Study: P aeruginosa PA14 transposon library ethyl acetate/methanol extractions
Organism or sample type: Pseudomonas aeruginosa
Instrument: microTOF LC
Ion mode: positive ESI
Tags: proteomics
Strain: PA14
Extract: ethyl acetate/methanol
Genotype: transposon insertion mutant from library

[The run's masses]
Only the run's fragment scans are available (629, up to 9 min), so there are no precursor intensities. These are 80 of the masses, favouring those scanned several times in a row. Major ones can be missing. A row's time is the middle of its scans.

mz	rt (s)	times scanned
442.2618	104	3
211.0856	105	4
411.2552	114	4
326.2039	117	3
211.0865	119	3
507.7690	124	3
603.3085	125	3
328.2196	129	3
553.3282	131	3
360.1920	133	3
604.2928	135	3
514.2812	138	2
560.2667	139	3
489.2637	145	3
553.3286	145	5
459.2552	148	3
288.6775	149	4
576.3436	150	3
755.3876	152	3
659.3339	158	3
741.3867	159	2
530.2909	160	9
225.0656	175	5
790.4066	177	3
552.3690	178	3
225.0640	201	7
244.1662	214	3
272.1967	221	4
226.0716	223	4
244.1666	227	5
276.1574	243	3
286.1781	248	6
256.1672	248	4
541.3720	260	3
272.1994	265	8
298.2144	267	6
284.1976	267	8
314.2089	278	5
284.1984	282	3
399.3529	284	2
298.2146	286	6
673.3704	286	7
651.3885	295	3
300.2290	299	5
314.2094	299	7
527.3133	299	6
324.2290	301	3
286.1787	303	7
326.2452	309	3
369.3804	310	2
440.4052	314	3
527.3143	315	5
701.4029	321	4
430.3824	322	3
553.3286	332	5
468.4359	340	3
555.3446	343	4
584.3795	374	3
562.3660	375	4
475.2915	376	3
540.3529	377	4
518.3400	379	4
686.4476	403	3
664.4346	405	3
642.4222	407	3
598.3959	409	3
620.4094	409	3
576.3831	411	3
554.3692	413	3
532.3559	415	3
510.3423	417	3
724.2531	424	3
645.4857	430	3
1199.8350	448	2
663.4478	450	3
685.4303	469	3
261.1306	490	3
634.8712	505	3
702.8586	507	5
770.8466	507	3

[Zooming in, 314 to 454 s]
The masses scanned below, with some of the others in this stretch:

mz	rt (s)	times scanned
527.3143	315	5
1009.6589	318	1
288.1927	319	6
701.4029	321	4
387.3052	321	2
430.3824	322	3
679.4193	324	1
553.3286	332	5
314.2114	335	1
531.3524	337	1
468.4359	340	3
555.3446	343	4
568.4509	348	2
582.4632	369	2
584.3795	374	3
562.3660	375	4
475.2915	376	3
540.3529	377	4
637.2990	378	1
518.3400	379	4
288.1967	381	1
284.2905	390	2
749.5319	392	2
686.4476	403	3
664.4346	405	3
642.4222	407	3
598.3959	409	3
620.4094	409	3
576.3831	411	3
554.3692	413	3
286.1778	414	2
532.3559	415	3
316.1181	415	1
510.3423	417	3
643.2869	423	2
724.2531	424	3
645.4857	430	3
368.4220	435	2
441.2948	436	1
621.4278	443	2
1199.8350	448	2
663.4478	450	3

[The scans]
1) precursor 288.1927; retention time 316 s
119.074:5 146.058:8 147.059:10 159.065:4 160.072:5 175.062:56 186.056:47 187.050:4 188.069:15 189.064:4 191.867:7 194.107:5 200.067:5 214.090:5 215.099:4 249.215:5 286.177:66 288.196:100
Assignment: Composition C18H26NO2+; not identified further.

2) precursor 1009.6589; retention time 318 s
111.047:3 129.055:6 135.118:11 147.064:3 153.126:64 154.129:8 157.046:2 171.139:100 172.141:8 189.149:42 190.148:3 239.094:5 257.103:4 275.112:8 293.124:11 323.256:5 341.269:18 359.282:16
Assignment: Ion formula probably C52H97O18+. (p = 0.71).
Annotated peaks:
129.055 C6H9O3+
135.118 C10H15+
153.126 C10H17O+
171.139 C10H19O2+
189.149 C10H21O3+
239.094 C12H15O5+
275.112 C12H19O7+
293.124 C12H21O8+
323.256 C20H35O3+
341.269 C20H37O4+
359.282 C20H39O5+

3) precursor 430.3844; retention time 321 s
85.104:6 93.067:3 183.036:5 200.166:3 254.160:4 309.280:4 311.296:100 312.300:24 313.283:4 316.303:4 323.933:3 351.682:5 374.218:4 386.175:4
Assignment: Tentatively bis(2-hydroxyethyl)-methyl-(2-octadecanoyloxyethyl)azanium, CCCCCCCCCCCCCCCCCC(=O)OCC[N+](C)(CCO)CCO or a related isomer (C25H52NO4, [M]+). (p = 0.59).
Annotated peaks:
311.296 C20H39O2+

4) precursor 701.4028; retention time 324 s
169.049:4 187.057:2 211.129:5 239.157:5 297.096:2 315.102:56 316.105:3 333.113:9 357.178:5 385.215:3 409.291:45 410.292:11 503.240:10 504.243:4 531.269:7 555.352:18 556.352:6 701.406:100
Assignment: Tentatively CCCCCCCCCC(CC(=O)O)OC(=O)CC(CCCCCCC)OC1OC(C)C(O)C(O)C1OC1OC(C)C(O)C(O)C1O or a related isomer (C34H62O13, [M+Na]+). (p = 0.52). Likely class: Fatty Acyls.
Possible structures for C34H62O13 [M+Na]+ (probability):
CCCCCCCCCC(CC(=O)O)OC(=O)CC(CCCCCCC)OC1OC(C)C(O)C(O)C1OC1OC(C)C(O)C(O)C1O 0.38
not listed 0.62
Annotated peaks:
211.129 C10H20NaO3+
701.406 C34H62NaO13+ precursor

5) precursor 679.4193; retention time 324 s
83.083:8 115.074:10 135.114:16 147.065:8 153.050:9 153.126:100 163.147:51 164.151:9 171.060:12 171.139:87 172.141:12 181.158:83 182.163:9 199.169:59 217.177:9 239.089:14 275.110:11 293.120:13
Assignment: Comes out with scan 4, and together they fit one molecule, C34H62O13, as [M+Na]+ there and [M+H]+ here. Going by this scan only: Tentatively CCCCCCCCCC(CC(=O)OC(CCCCCCC)CC(=O)O)OC1OC(C)C(O)C(O)C1OC1OC(C)C(O)C(O)C1O or a related isomer (C34H62O13, [M+H]+). (p = 0.52). Likely class: Fatty Acyls.
Possible structures for C34H62O13 [M+H]+ (probability):
CCCCCCCCCC(CC(=O)OC(CCCCCCC)CC(=O)O)OC1OC(C)C(O)C(O)C1OC1OC(C)C(O)C(O)C1O 0.18
CCCCCCCCCC(CC(=O)O)OC(=O)CC(CCCCCCC)OC1OC(C)C(O)C(O)C1OC1OC(C)C(O)C(O)C1O 0.14
not listed 0.68
Annotated peaks:
115.074 C6H11O2+
147.065 C6H11O4+
153.126 C10H17O+
163.147 C12H19+
171.139 C10H19O2+
181.158 C12H21O+
199.169 C12H23O2+
239.089 C12H15O5+
275.110 C12H19O7+

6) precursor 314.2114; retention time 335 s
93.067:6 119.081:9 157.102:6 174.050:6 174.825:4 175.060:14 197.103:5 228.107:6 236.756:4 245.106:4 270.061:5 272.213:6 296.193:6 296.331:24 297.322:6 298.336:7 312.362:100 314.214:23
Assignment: Ion formula probably C20H28NO2+. A better scan would help confirm this. Much of the strong signal is not assigned to this ion.

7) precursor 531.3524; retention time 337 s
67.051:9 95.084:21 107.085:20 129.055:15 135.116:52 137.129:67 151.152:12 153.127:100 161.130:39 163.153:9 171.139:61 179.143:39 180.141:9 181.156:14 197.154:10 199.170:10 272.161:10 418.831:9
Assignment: C28H51O9+; most likely C28H50O9 as [M+H]+. No structure assigned. (p = 0.81). Likely class: Fatty Acyls.
Annotated peaks:
95.084 C7H11+
107.085 C8H11+
129.055 C6H9O3+
135.116 C10H15+
153.127 C10H17O+
171.139 C10H19O2+
179.143 C12H19O+
197.154 C12H21O2+
199.170 C12H23O2+

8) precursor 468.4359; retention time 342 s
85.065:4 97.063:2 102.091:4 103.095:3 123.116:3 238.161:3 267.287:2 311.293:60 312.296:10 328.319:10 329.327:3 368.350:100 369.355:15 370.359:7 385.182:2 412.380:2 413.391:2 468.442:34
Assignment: Tentatively CCCCCCCCCCCCCCCCCC(=O)OCCN1C(C)(C)CC(O)CC1(C)C or a related isomer (C29H57NO3, [M+H]+). (p = 0.61). Likely class: Fatty Acyls.
Annotated peaks:
85.065 C5H9O+
102.091 C5H12NO+
311.293 C20H39O2+
328.319 C20H42NO2+
368.350 C23H46NO2+
468.442 C29H58NO3+ precursor

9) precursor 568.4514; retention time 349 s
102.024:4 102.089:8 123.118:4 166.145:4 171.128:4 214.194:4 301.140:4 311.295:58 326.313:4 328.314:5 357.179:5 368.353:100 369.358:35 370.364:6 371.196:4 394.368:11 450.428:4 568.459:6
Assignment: C33H62NO6+; most likely C33H61NO6 as [M+H]+. No structure assigned. (p = 0.81).
Possible structures for C33H61NO6 [M+H]+ (probability):
CCCCCCCCCCCCCCCCCC(=O)OCCN1C(C)(C)CC(OC(=O)CCC(=O)O)CC1(C)C (in silico) 0.21
not listed 0.79
Annotated peaks:
123.118 C9H15+
311.295 C20H39O2+
368.353 C23H46NO2+
394.368 C25H48NO2+
450.428 C29H56NO2+
568.459 C33H62NO6+ precursor

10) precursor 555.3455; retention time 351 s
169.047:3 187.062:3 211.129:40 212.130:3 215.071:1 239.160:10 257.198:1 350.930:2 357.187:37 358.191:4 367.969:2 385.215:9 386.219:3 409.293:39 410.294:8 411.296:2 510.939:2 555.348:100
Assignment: Tentatively CCCCCCCCCC(CC(=O)O)OC(=O)CC(CCCCCCC)OC1OC(C)C(O)C(O)C1O or a related isomer (C28H52O9, [M+Na]+). (p = 0.52). Likely class: Fatty Acyls.
Possible structures for C28H52O9 [M+Na]+ (probability):
CCCCCCCCCC(CC(=O)O)OC(=O)CC(CCCCCCC)OC1OC(C)C(O)C(O)C1O 0.40
CCCCCCCCCC(CC(=O)OC(CCCCCCC)CC(=O)O)OC1OC(C)C(O)C(O)C1O 0.15
not listed 0.45
Annotated peaks:
169.047 C6H10NaO4+
187.062 C8H11O5+
211.129 C10H20NaO3+
239.160 C12H24NaO3+
409.293 C22H42NaO5+
555.348 C28H52NaO9+ precursor

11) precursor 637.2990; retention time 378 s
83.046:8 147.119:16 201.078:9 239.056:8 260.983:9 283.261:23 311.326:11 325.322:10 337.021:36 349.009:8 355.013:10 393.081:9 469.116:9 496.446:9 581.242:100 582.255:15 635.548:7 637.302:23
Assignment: Likely Neomycin, NCC1OC(OC2C(CO)OC(OC3C(O)C(N)CC(N)C3OC3OC(CN)C(O)C(O)C3N)C2O)C(N)C(O)C1O or a close isomer (C23H46N6O13, [M+Na]+). A better scan would help confirm this. (p = 0.74).
Possible structures for C23H46N6O13 [M+Na]+ (probability):
Neomycin, NCC1OC(OC2C(CO)OC(OC3C(O)C(N)CC(N)C3OC3OC(CN)C(O)C(O)C3N)C2O)C(N)C(O)C1O 0.40
not listed 0.60
Annotated peaks:
83.046 C3H8NaO+
325.322 C20H41N2O+
469.116 C11H22N6NaO13+
581.242 C19H38N6NaO13+ loss of C4H8
582.255 C20H41N5NaO13+ loss of C3H5N
637.302 C23H46N6NaO13+ precursor

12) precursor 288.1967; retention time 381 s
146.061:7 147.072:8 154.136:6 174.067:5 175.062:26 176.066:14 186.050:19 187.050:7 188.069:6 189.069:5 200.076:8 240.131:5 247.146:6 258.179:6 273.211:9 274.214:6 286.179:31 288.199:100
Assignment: Composition C18H26NO2+; not identified further. A better scan would help confirm this.

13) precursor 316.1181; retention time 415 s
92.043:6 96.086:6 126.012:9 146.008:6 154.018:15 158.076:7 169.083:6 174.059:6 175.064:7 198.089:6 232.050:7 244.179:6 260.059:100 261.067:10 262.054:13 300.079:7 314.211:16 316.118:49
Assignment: Tentatively Bumetrizole, Cc1cc(-n2nc3ccc(Cl)cc3n2)c(O)c(C(C)(C)C)c1 (C17H18ClN3O, [M+H]+). (p = 0.56). Likely class: Azoles.
Possible structures for C17H18ClN3O [M+H]+ (probability):
Bumetrizole, Cc1cc(-n2nc3ccc(Cl)cc3n2)c(O)c(C(C)(C)C)c1 0.56
not listed 0.44
Annotated peaks:
126.012 C6H5ClN+
175.064 C7H12ClN2O+
232.050 C13H11ClNO+ loss of C4H8N2
260.059 C13H11ClN3O+ loss of C4H8
316.118 C17H19ClN3O+ precursor

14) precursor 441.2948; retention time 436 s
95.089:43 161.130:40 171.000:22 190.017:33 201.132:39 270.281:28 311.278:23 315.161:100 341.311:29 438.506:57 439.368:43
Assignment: Ion formula probably C26H42NaO4+. Another ion of the same compound would help confirm this.

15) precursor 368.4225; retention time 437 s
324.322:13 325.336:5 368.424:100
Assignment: Ion formula probably C25H54N+.

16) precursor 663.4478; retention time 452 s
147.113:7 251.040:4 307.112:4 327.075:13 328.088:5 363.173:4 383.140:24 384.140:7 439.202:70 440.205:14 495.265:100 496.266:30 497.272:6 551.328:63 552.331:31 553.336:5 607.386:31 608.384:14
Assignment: [M+H]+ of C42H63O4P, probably Tris(2,4-di-tert-butylphenyl)phosphate, CC(C)(C)c1ccc(OP(=O)(Oc2ccc(C(C)(C)C)cc2C(C)(C)C)Oc2ccc(C(C)(C)C)cc2C(C)(C)C)c(C(C)(C)C)c1. (p = 0.83). Likely class: Organic phosphoric acids and derivatives.
Possible structures for C42H63O4P [M+H]+ (probability):
Tris(2,4-di-tert-butylphenyl)phosphate, CC(C)(C)c1ccc(OP(=O)(Oc2ccc(C(C)(C)C)cc2C(C)(C)C)Oc2ccc(C(C)(C)C)cc2C(C)(C)C)c(C(C)(C)C)c1 0.83
not listed 0.17
Annotated peaks:
327.075 C18H16O4P+
383.140 C22H24O4P+
439.202 C26H32O4P+
495.265 C30H40O4P+
551.328 C34H48O4P+
607.386 C38H56O4P+ loss of C4H8

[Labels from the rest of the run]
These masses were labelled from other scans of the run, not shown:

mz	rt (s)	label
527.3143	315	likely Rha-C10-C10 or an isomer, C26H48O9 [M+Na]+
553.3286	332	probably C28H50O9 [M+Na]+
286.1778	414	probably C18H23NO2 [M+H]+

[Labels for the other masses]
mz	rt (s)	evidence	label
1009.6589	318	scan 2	tentatively C52H97O18+
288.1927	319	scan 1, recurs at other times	probably C18H26NO2+ (perhaps background, or a peak's tail)
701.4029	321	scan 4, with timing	tentatively CCCCCCCCCC(CC(=O)O)OC(=O)CC(CCCCCCC)OC1OC(C)C(O)C(O)C1OC1OC(C)C(O)C(O)C1O or an isomer, C34H62O13 [M+Na]+, though it may just be [M+Na]+ of the molecule that gives 679.4193 (C34H62O13)
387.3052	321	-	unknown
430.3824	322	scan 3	tentatively bis(2-hydroxyethyl)-methyl-(2-octadecanoyloxyethyl)azanium or an isomer, C25H52NO4 [M]+, usually a lab contaminant
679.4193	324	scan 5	tentatively CCCCCCCCCC(CC(=O)OC(CCCCCCC)CC(=O)O)OC1OC(C)C(O)C(O)C1OC1OC(C)C(O)C(O)C1O or an isomer, C34H62O13 [M+H]+
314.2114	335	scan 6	tentatively C20H28NO2+ (the spectrum may be mixed)
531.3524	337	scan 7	probably C28H50O9 [M+H]+
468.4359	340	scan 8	tentatively CCCCCCCCCCCCCCCCCC(=O)OCCN1C(C)(C)CC(O)CC1(C)C or an isomer, C29H57NO3 [M+H]+, usually a lab contaminant
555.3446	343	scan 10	tentatively CCCCCCCCCC(CC(=O)O)OC(=O)CC(CCCCCCC)OC1OC(C)C(O)C(O)C1O or an isomer, C28H52O9 [M+Na]+
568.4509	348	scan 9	probably C33H61NO6 [M+H]+
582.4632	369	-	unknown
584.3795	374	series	probably an ethoxylated polymer, in a series with steps of C2H4O
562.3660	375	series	probably an ethoxylated polymer, in a series with steps of C2H4O
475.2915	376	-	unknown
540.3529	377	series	probably an ethoxylated polymer, in a series with steps of C2H4O
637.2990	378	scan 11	likely Neomycin or an isomer, C23H46N6O13 [M+Na]+
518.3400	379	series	probably an ethoxylated polymer, in a series with steps of C2H4O
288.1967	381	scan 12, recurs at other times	probably C18H26NO2+ (perhaps background, or a peak's tail)
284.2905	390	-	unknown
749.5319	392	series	probably an ethoxylated polymer, in a series with steps of C2H4O
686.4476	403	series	probably an ethoxylated polymer, in a series with steps of C2H4O
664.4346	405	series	probably an ethoxylated polymer, in a series with steps of C2H4O
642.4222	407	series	probably an ethoxylated polymer, in a series with steps of C2H4O
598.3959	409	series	probably an ethoxylated polymer, in a series with steps of C2H4O
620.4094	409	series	probably an ethoxylated polymer, in a series with steps of C2H4O
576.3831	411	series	probably an ethoxylated polymer, in a series with steps of C2H4O
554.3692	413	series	probably an ethoxylated polymer, in a series with steps of C2H4O
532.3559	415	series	probably an ethoxylated polymer, in a series with steps of C2H4O
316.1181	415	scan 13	tentatively Bumetrizole, C17H18ClN3O [M+H]+, usually a lab contaminant
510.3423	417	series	probably an ethoxylated polymer, in a series with steps of C2H4O
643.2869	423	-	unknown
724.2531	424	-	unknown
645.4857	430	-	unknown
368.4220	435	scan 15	tentatively C25H54N+
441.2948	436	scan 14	tentatively C26H42NaO4+
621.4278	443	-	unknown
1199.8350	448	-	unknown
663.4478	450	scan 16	likely Tris(2,4-di-tert-butylphenyl)phosphate, C42H63O4P [M+H]+, usually a lab contaminant